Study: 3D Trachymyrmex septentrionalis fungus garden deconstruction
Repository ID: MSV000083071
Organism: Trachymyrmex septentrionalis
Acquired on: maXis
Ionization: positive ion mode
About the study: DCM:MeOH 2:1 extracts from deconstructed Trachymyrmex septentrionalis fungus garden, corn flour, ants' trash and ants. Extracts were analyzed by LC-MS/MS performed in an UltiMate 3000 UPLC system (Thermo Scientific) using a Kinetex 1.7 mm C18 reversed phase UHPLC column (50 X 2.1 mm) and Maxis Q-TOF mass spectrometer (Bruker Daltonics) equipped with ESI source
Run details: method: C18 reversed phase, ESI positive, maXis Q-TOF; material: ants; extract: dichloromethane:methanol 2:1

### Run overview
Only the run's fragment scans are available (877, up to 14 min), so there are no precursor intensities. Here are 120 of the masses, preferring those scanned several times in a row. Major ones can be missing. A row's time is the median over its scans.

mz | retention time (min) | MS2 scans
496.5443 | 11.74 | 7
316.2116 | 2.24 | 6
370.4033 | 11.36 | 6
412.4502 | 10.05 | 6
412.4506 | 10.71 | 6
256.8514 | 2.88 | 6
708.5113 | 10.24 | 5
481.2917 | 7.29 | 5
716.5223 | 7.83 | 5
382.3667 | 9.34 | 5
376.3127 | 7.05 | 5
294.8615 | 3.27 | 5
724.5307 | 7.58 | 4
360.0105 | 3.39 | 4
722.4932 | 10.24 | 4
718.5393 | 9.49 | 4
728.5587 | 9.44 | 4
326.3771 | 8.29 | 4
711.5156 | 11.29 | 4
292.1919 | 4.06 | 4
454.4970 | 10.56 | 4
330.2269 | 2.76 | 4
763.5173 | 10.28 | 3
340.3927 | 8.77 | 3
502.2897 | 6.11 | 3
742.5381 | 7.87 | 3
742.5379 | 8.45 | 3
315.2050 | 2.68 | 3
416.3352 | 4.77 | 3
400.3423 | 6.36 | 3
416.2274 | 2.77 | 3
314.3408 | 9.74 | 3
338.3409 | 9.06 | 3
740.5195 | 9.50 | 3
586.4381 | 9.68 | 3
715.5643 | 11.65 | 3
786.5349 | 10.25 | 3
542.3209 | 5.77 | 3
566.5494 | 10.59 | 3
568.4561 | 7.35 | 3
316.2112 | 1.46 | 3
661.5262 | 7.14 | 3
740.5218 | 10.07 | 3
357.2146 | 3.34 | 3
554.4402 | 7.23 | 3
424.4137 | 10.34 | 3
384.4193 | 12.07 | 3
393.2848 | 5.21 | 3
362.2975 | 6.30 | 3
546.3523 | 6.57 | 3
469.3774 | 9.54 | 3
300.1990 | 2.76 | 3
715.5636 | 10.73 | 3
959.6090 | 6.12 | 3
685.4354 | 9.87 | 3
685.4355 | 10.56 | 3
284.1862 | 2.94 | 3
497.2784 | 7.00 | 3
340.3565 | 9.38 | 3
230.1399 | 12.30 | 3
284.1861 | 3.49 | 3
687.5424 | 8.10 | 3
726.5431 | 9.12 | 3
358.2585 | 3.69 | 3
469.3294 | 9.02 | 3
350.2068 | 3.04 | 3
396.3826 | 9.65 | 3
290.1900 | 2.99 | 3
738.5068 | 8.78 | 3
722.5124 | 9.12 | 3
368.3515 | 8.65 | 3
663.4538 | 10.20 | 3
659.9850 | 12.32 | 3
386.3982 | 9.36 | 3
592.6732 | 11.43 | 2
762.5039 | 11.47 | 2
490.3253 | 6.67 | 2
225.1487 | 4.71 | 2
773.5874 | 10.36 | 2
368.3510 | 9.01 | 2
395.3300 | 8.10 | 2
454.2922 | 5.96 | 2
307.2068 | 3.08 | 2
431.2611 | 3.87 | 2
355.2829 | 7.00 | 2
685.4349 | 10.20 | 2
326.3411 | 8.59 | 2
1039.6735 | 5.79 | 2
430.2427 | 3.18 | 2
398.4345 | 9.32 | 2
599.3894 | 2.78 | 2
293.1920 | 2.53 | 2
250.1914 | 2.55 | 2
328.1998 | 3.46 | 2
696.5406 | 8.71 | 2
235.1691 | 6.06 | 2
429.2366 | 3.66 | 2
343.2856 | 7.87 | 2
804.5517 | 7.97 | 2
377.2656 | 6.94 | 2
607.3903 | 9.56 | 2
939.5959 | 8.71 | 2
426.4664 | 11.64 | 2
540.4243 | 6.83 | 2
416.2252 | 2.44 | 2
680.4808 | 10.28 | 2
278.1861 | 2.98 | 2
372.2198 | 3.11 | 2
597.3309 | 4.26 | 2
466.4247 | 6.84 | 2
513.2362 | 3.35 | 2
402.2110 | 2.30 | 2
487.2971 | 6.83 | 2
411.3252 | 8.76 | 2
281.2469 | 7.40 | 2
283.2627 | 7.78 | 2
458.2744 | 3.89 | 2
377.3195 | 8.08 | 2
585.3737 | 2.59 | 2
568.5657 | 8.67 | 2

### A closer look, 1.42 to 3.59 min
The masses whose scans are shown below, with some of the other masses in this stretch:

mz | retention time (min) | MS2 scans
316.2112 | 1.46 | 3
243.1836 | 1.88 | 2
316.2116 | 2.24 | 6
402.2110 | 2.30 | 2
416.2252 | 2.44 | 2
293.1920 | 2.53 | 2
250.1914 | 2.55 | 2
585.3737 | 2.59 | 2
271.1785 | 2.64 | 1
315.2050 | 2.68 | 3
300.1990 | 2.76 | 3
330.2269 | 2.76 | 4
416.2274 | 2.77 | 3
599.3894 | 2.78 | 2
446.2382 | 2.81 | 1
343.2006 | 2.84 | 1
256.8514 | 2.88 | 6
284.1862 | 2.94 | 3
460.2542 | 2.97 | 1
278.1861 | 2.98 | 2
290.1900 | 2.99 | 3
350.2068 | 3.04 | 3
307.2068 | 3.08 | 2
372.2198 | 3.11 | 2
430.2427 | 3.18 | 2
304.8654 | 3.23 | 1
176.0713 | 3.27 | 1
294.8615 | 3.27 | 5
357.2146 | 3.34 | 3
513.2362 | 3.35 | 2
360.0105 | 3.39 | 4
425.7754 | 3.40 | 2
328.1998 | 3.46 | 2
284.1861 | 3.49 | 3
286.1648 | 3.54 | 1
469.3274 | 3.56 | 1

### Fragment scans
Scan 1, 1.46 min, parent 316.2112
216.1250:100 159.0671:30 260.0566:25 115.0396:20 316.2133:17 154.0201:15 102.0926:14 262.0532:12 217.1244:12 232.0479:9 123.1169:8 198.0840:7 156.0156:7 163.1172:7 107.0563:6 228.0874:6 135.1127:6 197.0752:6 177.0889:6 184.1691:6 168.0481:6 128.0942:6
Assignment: Best ion formula, uncertain: C16H30NO5+. A better scan would help confirm this.

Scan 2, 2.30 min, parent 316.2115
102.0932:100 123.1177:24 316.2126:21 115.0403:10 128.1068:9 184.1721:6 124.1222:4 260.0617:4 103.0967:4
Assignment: Composition C16H30NO5+; not identified further. A better scan would help confirm this. Much of the strong signal is not assigned to this ion.

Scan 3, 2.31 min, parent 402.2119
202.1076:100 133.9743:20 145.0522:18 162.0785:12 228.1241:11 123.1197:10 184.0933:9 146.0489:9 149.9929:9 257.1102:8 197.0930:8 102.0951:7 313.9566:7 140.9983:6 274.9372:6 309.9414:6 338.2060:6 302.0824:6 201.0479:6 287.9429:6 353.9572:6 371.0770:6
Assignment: C20H28N5O4+; most likely C20H27N5O4 as [M+H]+. No structure assigned. A better scan would help confirm this.
Annotated peaks: 145.0522 C9H7NO+•; 162.0785 C7H8N5+; 197.0930 C9H13N2O3+; 202.1076 C9H16NO4+

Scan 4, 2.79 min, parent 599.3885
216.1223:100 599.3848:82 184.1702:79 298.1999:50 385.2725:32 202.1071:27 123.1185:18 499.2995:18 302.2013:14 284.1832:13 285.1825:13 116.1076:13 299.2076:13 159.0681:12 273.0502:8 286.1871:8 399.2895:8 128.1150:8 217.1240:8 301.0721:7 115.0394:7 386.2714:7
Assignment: Small ions: 116.1076 C6H14NO+, 115.0394 C5H7O3+.

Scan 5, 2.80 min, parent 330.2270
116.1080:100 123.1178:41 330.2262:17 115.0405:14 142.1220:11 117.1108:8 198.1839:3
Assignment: C17H32NO5+; most likely C17H31NO5 as [M+H]+. No structure assigned. A better scan would help confirm this.
Annotated peaks: 116.1080 C6H14NO+; 123.1178 C9H15+; 142.1220 C8H16NO+; 330.2262 C17H32NO5+ (precursor)

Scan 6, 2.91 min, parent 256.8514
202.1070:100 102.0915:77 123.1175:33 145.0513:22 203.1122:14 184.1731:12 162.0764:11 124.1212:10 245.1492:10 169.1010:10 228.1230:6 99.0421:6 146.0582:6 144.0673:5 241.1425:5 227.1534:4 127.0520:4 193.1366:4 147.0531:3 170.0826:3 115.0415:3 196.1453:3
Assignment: Unassigned.

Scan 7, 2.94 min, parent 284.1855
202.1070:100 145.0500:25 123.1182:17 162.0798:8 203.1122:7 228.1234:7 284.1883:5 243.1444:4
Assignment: Best ion formula, uncertain: C15H26NO4+. A better scan would help confirm this.
Annotated peaks: 145.0500 C6H9O4+; 202.1070 C9H16NO4+ (C6H10 lost); 228.1234 C11H18NO4+ (C4H8 lost); 284.1883 C15H26NO4+ (precursor)

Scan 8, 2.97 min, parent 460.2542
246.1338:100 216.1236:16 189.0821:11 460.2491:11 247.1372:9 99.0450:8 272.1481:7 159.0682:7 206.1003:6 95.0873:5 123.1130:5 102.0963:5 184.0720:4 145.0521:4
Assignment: C22H38NO9+; most likely C22H37NO9 as [M+H]+. No structure assigned. A better scan would help confirm this.
Candidates for C22H37NO9 [M+H]+, with the chance of each: COC(=O)CCC(=O)OC1CC(C)(C)N(CCOC(=O)CCC(=O)OCCO)C(C)(C)C1 (in silico), p=15%; something else, p=85%
Annotated peaks: 99.0450 C5H7O2+; 216.1236 C10H18NO4+; 246.1338 C11H20NO5+; 272.1481 C13H22NO5+; 460.2491 C22H38NO9+ (precursor)

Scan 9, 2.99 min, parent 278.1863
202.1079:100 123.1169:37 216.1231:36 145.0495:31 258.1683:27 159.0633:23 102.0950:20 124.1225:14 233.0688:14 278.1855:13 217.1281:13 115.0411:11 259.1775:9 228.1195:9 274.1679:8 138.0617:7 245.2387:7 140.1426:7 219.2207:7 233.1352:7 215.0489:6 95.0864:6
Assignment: Small ions: 123.1169 C9H15+, 95.0864 C7H11+.

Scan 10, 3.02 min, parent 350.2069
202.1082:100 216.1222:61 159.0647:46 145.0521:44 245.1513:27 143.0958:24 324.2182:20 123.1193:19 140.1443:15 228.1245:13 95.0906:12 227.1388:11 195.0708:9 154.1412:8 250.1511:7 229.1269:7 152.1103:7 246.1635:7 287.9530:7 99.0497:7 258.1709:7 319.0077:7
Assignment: Small ions: 140.1443 C9H18N+. Tentative formulas, best first: C18H28N3O4+, score 0.36.

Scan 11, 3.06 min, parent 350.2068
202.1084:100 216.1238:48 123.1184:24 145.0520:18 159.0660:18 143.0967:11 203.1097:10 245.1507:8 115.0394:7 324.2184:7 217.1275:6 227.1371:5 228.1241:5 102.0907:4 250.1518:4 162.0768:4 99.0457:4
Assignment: Small ions: 115.0394 C5H7O3+. Tentative formulas, best first: C18H28N3O4+, score 0.39.

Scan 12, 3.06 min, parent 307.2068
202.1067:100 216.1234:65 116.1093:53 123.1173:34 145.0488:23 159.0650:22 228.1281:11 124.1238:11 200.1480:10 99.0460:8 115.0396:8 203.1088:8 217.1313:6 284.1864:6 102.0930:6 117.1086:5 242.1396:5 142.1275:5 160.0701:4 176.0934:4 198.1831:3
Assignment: Small ions: 123.1173 C9H15+.

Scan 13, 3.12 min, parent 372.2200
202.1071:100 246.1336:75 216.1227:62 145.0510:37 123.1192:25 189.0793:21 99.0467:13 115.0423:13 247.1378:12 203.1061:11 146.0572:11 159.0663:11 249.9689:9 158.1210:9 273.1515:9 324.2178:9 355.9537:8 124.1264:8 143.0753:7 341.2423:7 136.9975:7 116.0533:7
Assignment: Small ions: 145.0510 C7H5N4+.

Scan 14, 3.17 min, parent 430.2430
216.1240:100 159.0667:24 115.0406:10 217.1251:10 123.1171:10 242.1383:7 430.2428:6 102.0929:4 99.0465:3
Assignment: Tentatively COC(=O)CCC(=O)OCCN1C(C)(C)CC(OC(=O)CCC(=O)OC)CC1(C)C (C21H35NO8, [M+H]+). A better scan would help confirm this.
Candidates for C21H35NO8 [M+H]+, with the chance of each: COC(=O)CCC(=O)OCCN1C(C)(C)CC(OC(=O)CCC(=O)OC)CC1(C)C, p=62%; something else, p=38%
Annotated peaks: 123.1171 C9H15+; 216.1240 C10H18NO4+; 242.1383 C12H20NO4+; 430.2428 C21H36NO8+ (precursor)

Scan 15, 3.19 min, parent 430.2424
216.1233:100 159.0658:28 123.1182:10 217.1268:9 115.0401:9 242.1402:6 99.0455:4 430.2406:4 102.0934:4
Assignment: Likely COC(=O)CCC(=O)OCCN1C(C)(C)CC(OC(=O)CCC(=O)OC)CC1(C)C (C21H35NO8, [M+H]+). Class: Carboxylic acids and derivatives.
Candidates for C21H35NO8 [M+H]+, with the chance of each: COC(=O)CCC(=O)OCCN1C(C)(C)CC(OC(=O)CCC(=O)OC)CC1(C)C, p=78%; something else, p=22%
Annotated peaks: 159.0658 C7H11O4+ (*CCOC(=O)CCC(=O)OC); 216.1233 C10H18NO4+; 242.1402 C12H20NO4+; 430.2406 C21H36NO8+ (precursor)

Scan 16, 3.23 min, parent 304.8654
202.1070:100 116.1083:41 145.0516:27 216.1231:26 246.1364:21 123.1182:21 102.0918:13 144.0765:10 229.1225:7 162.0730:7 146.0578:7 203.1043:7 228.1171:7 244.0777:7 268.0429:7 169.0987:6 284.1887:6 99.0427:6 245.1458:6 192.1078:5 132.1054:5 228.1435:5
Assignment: Small ions: 102.0918 C5H12NO+.

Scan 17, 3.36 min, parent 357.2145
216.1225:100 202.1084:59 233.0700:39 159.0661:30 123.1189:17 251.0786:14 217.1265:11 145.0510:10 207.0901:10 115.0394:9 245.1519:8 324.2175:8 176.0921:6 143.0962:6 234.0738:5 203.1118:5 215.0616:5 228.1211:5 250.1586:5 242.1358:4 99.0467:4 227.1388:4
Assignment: Small ions: 145.0510 C7H5N4+, 115.0394 C5H7O3+.

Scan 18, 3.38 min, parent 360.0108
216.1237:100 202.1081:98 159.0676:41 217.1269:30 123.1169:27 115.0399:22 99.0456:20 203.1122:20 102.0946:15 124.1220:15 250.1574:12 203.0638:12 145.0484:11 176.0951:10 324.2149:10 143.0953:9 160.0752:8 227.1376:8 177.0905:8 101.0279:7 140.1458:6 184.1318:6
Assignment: Small ions: 123.1169 C9H15+, 115.0399 C5H7O3+.

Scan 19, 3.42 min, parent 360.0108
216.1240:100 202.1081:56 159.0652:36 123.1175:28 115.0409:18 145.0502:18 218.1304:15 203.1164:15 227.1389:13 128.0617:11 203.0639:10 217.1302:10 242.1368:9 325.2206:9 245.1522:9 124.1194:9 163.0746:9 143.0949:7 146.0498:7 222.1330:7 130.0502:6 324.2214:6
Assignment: Small ions: 130.0502 C5H8NO3+, 123.1175 C9H15+.

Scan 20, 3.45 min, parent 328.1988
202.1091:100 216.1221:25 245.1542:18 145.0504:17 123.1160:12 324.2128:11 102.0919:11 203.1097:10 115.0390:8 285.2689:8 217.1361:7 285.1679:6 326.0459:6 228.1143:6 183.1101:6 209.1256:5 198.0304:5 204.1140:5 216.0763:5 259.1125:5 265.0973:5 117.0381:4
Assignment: Small ions: 115.0390 C5H7O3+, 102.0919 C5H12NO+.

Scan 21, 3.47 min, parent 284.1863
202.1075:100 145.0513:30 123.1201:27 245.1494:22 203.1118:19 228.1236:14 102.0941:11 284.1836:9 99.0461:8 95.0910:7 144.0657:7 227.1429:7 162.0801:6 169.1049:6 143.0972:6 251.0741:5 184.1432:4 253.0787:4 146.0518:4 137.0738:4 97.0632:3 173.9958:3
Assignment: Composition C15H26NO4+; not identified further. A better scan would help confirm this.
Annotated peaks: 144.0657 C6H10NO3+; 202.1075 C9H16NO4+ (C6H10 lost); 228.1236 C11H18NO4+ (C4H8 lost); 284.1836 C15H26NO4+ (precursor)

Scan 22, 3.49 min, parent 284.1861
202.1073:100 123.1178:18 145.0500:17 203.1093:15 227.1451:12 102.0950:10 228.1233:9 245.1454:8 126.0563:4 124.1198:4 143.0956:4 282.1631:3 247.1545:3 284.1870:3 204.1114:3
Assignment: Composition C15H26NO4+; not identified further. A better scan would help confirm this.
Annotated peaks: 123.1178 C9H15+; 145.0500 C6H9O4+; 202.1073 C9H16NO4+ (C6H10 lost); 228.1233 C11H18NO4+ (C4H8 lost); 284.1870 C15H26NO4+ (precursor)

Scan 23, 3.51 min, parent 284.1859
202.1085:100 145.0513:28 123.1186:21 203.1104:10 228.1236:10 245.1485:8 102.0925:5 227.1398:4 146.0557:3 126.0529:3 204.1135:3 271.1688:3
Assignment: Composition C15H26NO4+; not identified further. A better scan would help confirm this.
Annotated peaks: 202.1085 C9H16NO4+ (C6H10 lost); 228.1236 C11H18NO4+ (C4H8 lost)

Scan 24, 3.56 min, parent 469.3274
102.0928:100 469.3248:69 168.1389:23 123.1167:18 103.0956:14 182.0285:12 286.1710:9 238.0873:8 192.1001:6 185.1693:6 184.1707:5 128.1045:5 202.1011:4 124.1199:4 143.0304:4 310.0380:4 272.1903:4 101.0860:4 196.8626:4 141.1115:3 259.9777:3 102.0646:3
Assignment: Small ions: 168.1389 C10H18NO+, 123.1167 C9H15+.

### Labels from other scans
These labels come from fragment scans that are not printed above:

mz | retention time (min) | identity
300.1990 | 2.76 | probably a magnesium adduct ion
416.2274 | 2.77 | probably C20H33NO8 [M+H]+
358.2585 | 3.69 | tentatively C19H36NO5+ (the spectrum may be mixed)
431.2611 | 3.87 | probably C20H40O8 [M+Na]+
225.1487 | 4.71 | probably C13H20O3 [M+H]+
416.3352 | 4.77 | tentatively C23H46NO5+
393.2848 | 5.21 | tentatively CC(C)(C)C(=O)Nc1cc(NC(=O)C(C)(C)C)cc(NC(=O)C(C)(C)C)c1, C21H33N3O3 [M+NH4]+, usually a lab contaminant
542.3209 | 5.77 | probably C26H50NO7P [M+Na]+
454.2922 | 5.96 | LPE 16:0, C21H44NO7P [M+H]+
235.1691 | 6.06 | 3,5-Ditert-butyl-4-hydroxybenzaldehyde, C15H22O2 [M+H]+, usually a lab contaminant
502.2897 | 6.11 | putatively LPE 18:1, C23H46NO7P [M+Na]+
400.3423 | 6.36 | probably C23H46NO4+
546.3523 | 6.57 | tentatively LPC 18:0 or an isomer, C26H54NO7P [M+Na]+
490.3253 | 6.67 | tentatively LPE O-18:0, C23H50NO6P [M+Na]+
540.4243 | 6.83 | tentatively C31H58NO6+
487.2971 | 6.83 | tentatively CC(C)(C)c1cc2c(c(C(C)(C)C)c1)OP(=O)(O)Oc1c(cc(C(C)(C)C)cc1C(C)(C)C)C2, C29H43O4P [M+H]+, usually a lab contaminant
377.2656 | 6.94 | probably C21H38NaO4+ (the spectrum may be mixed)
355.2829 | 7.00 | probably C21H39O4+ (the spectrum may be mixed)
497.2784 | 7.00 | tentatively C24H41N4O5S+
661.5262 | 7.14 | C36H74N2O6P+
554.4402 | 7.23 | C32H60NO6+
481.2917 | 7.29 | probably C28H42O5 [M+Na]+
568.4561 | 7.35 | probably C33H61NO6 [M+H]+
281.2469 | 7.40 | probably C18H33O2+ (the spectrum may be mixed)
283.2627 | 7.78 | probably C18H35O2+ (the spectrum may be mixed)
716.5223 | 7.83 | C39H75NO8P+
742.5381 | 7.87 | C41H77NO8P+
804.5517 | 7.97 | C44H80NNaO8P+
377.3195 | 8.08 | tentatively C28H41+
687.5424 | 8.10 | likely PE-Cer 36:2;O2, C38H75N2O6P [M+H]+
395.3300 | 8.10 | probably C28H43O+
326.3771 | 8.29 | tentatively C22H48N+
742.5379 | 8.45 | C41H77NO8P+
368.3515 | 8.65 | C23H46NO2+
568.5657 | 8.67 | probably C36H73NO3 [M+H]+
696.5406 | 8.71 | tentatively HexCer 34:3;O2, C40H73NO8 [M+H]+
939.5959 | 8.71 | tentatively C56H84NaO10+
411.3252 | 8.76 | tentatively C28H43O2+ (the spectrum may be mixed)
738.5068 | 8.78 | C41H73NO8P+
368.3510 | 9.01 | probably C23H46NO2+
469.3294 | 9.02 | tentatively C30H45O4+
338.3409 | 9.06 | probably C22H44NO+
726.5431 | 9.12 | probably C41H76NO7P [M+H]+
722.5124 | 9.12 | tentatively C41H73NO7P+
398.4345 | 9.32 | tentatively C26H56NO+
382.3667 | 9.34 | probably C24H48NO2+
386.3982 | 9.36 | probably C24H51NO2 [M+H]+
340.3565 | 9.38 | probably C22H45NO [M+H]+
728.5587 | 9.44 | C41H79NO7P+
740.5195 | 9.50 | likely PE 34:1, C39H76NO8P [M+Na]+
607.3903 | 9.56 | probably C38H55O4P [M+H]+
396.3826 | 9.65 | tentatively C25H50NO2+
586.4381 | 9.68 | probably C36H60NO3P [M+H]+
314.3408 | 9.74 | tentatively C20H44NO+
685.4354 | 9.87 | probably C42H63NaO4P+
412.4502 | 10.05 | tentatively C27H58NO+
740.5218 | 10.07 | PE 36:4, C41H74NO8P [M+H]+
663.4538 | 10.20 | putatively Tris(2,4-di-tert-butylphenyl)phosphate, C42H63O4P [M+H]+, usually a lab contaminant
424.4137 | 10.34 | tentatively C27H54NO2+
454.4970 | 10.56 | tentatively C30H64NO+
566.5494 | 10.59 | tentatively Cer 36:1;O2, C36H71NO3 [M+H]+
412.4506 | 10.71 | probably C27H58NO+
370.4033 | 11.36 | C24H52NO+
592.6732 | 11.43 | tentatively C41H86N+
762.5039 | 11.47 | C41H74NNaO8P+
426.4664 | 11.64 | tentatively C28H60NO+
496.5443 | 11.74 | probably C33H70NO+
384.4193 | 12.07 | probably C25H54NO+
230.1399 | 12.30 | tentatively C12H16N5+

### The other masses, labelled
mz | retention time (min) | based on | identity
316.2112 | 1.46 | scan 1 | tentatively C16H30NO5+
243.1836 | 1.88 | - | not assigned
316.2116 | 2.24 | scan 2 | probably C16H30NO5+ (the spectrum may be mixed)
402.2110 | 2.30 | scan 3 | probably C20H27N5O4 [M+H]+
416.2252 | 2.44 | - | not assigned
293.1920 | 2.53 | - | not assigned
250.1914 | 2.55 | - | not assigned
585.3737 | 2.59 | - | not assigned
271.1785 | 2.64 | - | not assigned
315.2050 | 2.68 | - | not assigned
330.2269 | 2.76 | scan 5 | probably C17H31NO5 [M+H]+
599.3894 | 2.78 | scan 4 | not assigned
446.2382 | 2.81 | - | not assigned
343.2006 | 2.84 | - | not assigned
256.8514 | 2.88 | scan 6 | not assigned
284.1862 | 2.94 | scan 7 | tentatively C15H26NO4+
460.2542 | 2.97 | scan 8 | probably C22H37NO9 [M+H]+
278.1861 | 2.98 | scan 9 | not assigned
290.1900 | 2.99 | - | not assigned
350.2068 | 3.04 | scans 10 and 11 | not assigned
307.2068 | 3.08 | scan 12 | not assigned
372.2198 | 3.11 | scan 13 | not assigned
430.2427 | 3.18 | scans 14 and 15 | likely COC(=O)CCC(=O)OCCN1C(C)(C)CC(OC(=O)CCC(=O)OC)CC1(C)C, C21H35NO8 [M+H]+, usually a lab contaminant
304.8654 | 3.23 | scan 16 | not assigned
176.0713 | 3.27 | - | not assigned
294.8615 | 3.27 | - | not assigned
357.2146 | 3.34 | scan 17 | not assigned
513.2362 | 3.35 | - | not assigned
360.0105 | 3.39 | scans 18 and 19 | not assigned
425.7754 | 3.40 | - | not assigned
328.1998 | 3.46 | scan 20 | not assigned
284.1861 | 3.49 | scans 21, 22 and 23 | probably C15H26NO4+
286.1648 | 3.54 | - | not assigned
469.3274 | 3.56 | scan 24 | not assigned
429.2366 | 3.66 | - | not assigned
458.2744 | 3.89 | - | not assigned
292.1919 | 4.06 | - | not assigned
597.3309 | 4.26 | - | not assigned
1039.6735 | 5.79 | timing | probably [2M+H]+ of the molecule that gives 542.3209 (C26H50NO7P)
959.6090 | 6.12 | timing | probably [2M+H]+ of the molecule that gives 502.2897 (putatively LPE 18:1)
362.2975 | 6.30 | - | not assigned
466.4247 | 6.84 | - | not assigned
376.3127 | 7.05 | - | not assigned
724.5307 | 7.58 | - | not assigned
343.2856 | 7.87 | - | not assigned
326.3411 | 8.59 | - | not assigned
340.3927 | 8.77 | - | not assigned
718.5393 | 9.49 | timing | probably [M+H]+ of the molecule that gives 740.5195 (likely PE 34:1)
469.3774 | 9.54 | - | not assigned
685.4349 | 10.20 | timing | probably [M+Na]+ of the molecule that gives 663.4538 (putatively Tris(2,4-di-tert-butylphenyl)phosphate), usually a lab contaminant
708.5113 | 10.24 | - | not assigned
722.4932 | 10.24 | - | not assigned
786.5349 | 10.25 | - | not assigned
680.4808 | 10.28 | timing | probably [M+NH4]+ of the molecule that gives 663.4538 (putatively Tris(2,4-di-tert-butylphenyl)phosphate), usually a lab contaminant
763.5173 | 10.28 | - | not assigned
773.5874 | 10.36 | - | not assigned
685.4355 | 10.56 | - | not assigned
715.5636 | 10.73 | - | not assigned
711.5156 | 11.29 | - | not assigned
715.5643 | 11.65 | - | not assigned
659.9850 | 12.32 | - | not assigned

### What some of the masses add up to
- At 5.77 min, 2 masses probably come from one molecule, C26H50NO7P: 542.3209 [M+Na]+ and 1039.6735 [2M+H]+.
- At 6.11 min, 2 masses probably come from one molecule, putatively LPE 18:1 (C23H46NO7P): 502.2897 [M+Na]+ and 959.6090 [2M+H]+.
- At 9.50 min, 2 masses probably come from one molecule, likely PE 34:1 (C39H76NO8P): 740.5195 [M+Na]+ and 718.5393 [M+H]+.
- At 10.20 min, 3 masses probably come from one molecule, putatively Tris(2,4-di-tert-butylphenyl)phosphate (C42H63O4P), usually a lab contaminant: 663.4538 [M+H]+, 685.4349 [M+Na]+ and 680.4808 [M+NH4]+.